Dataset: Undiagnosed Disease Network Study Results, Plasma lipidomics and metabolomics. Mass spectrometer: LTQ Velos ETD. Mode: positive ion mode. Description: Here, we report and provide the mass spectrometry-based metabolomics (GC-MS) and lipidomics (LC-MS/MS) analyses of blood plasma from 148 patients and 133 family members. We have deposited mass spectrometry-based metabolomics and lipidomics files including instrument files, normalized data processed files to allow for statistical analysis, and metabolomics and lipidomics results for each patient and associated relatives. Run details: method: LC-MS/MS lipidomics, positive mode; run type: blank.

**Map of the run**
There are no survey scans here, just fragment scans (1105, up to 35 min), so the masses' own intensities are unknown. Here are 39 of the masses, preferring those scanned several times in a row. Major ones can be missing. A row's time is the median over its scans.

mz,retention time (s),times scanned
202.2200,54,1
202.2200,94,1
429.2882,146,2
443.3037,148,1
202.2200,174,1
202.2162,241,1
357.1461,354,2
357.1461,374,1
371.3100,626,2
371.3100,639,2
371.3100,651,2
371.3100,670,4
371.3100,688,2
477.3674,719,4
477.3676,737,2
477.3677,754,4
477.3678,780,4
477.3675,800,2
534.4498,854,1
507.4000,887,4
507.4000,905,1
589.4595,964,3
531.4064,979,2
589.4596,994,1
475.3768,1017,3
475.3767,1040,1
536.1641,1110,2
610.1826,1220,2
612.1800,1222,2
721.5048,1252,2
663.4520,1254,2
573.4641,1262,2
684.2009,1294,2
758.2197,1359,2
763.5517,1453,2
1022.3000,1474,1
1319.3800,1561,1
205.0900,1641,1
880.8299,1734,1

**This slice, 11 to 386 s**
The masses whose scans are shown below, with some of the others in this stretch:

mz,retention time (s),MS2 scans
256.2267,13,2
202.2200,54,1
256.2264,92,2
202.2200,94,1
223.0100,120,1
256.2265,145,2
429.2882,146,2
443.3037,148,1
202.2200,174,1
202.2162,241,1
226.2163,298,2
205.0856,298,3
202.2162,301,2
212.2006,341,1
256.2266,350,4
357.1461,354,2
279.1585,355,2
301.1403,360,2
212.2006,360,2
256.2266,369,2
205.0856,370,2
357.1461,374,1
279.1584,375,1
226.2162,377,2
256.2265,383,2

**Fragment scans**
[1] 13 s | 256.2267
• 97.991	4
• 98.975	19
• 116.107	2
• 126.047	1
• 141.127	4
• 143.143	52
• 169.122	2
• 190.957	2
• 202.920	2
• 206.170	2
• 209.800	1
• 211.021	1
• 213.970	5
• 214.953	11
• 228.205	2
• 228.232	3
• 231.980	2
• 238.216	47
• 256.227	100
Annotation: Ion C15H30NO2+, likely [M+H]+ of C15H29NO2; structure open. Estimated probability 0.84.
Peaks: 256.227 = C15H30NO2+ precursor | 238.216 = C15H28NO+ | 228.232 = C14H30NO+ | 143.143 = C9H19O+ | 141.127 = C9H17O+ | 116.107 = C6H14NO+

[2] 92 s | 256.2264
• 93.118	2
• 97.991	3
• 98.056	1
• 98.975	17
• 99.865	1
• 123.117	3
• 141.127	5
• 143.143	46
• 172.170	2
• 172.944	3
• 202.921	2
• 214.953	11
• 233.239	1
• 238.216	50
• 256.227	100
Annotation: Ion C15H30NO2+, likely [M+H]+ of C15H29NO2; structure open. Estimated probability 0.85.
Peaks: 256.227 = C15H30NO2+ precursor | 238.216 = C15H28NO+ | 172.170 = C10H22NO+ | 143.143 = C9H19O+ | 141.127 = C9H17O+ | 123.117 = C9H15+

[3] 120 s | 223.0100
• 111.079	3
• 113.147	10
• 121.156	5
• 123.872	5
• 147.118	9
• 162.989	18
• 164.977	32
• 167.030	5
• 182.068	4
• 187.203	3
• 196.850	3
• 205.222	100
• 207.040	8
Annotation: Losses from the precursor: C2H4O2 to 162.989.

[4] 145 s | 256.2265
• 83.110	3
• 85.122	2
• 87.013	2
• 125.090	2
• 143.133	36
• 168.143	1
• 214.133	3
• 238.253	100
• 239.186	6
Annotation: Tentative composition C15H30NO2+. Much of the strong signal is not assigned to this ion.

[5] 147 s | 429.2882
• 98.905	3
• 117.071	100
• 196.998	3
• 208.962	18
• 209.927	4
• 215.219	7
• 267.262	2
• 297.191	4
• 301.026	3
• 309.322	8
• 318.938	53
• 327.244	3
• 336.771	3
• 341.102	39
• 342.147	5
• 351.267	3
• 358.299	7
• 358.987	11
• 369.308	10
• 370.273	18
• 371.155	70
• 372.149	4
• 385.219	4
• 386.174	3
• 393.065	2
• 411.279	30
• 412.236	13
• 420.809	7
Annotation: Losses from the precursor: H2O to 411.279.

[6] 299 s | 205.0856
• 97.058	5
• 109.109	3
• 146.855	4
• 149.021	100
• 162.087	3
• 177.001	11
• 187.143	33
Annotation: Tentative composition C12H13O3+. Much of the strong signal is not assigned to this ion.

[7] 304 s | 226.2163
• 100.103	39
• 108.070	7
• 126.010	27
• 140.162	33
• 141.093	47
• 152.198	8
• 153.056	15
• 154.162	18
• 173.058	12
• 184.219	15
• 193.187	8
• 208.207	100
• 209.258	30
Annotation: Tentative composition C14H28NO+. Much of the strong signal is not assigned to this ion.

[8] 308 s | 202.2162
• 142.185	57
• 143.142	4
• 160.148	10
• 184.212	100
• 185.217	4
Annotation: Tentative composition C12H28NO+. Much of the strong signal is not assigned to this ion.

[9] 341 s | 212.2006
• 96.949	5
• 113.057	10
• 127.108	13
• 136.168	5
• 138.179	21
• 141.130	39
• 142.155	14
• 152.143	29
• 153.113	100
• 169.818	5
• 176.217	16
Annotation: Tentative composition C13H26NO+. Much of the strong signal is not assigned to this ion.

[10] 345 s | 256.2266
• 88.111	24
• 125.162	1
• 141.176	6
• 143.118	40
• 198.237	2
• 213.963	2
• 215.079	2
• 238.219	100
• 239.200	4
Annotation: Ion C15H30NO2+, likely [M+H]+ of C15H29NO2; structure open.

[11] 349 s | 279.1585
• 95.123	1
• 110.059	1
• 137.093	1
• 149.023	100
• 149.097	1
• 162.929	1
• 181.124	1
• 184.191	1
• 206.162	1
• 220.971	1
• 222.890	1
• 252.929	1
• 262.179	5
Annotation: Ion C16H23O4+, likely [M+H]+ of C16H22O4; structure open. This scan alone may not settle the call. Estimated probability 0.74.
Structure candidates for C16H22O4 [M+H]+, most likely first: Octyl hydrogen phthalate, CCCCCCCCOC(=O)c1ccccc1C(=O)O, p=0.22 | Diisobutyl phthalate, CC(C)COC(=O)c1ccccc1C(=O)OCC(C)C, p=0.06 | Dibutyl phthalate, CCCCOC(=O)c1ccccc1C(=O)OCCCC, p=0.06 | none of these, p=0.66
Peaks: 149.023 = C8H5O3+

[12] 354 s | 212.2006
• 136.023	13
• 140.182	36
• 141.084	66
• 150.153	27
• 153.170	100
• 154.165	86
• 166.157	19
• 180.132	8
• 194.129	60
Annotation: Tentative composition C13H26NO+. Much of the strong signal is not assigned to this ion.

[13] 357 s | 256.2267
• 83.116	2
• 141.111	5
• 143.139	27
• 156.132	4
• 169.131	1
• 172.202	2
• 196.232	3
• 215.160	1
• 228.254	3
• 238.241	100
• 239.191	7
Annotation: Tentative composition C15H30NO2+. This scan alone may not settle the call. Much of the strong signal is not assigned to this ion.

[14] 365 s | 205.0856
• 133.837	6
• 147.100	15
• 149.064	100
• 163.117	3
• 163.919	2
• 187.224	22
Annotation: Tentative composition C12H13O3+. This scan alone may not settle the call. Much of the strong signal is not assigned to this ion.

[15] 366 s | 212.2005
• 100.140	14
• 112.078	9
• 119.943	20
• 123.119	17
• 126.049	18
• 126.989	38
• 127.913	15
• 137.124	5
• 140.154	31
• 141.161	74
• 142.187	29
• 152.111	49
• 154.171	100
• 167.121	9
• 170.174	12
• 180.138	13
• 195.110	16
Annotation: Tentative composition C13H26NO+. Much of the strong signal is not assigned to this ion.

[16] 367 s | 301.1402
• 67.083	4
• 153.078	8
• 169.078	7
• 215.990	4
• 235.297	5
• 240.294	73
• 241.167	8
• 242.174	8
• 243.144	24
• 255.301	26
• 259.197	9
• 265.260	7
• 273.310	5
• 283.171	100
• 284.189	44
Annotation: Ion formula C16H22NaO4+; adduct and structure open. Another ion of the same compound would help confirm this. Much of the strong signal is not assigned to this ion.

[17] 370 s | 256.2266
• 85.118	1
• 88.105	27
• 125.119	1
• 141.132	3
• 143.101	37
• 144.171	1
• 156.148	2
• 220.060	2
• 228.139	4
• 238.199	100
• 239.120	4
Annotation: Tentative composition C15H30NO2+. Much of the strong signal is not assigned to this ion.

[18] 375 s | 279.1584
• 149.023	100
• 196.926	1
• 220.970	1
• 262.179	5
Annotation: Ion C16H23O4+, likely [M+H]+ of C16H22O4; structure open. Estimated probability 0.98. Likely class: Benzene and substituted derivatives.
Peaks: 149.023 = C8H5O3+

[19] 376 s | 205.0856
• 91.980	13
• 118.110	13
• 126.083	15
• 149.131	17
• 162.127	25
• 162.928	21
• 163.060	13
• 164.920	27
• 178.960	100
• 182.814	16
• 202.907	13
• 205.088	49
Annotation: Reads as inorganic or metal-containing ion. Estimated probability 0.80.

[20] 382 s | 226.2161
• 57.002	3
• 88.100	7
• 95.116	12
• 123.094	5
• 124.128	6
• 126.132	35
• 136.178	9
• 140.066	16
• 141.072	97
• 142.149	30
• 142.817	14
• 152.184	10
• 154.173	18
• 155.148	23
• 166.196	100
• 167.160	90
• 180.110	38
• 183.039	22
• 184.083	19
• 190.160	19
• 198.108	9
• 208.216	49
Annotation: Tentative composition C14H28NO+. This scan alone may not settle the call. Much of the strong signal is not assigned to this ion.

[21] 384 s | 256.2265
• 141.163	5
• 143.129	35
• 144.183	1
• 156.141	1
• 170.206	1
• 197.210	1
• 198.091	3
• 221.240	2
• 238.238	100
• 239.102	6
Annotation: Tentative composition C15H30NO2+. Much of the strong signal is not assigned to this ion.

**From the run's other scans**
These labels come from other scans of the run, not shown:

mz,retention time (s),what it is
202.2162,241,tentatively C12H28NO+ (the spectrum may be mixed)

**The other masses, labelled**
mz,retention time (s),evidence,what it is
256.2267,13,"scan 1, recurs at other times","probably C15H29NO2 [M+H]+ (perhaps background, or a peak's tail)"
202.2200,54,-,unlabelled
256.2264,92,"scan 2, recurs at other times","probably C15H29NO2 [M+H]+ (perhaps background, or a peak's tail)"
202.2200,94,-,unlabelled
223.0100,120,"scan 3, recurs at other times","unlabelled (perhaps background, or a peak's tail)"
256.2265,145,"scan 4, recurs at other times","tentatively C15H30NO2+ (the spectrum may be mixed) (perhaps background, or a peak's tail)"
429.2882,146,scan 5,unlabelled
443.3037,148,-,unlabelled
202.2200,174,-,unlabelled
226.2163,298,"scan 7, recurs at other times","tentatively C14H28NO+ (the spectrum may be mixed) (perhaps background, or a peak's tail)"
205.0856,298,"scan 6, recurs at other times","tentatively C12H13O3+ (the spectrum may be mixed) (perhaps background, or a peak's tail)"
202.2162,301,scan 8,tentatively C12H28NO+ (the spectrum may be mixed)
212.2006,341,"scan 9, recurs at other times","tentatively C13H26NO+ (the spectrum may be mixed) (perhaps background, or a peak's tail)"
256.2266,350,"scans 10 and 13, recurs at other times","probably C15H29NO2 [M+H]+ (perhaps background, or a peak's tail)"
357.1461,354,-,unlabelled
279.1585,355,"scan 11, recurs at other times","probably C16H22O4 [M+H]+ (perhaps background, or a peak's tail)"
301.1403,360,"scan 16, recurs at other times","probably C16H22NaO4+ (the spectrum may be mixed) (perhaps background, or a peak's tail)"
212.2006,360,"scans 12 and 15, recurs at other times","tentatively C13H26NO+ (the spectrum may be mixed) (perhaps background, or a peak's tail)"
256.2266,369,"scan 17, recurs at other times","tentatively C15H30NO2+ (the spectrum may be mixed) (perhaps background, or a peak's tail)"
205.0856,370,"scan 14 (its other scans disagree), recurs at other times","tentatively C12H13O3+ (the spectrum may be mixed) (perhaps background, or a peak's tail)"
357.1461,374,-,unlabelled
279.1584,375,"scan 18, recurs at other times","probably C16H22O4 [M+H]+ (perhaps background, or a peak's tail)"
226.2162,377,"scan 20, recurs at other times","tentatively C14H28NO+ (the spectrum may be mixed) (perhaps background, or a peak's tail)"
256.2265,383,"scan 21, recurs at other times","tentatively C15H30NO2+ (the spectrum may be mixed) (perhaps background, or a peak's tail)"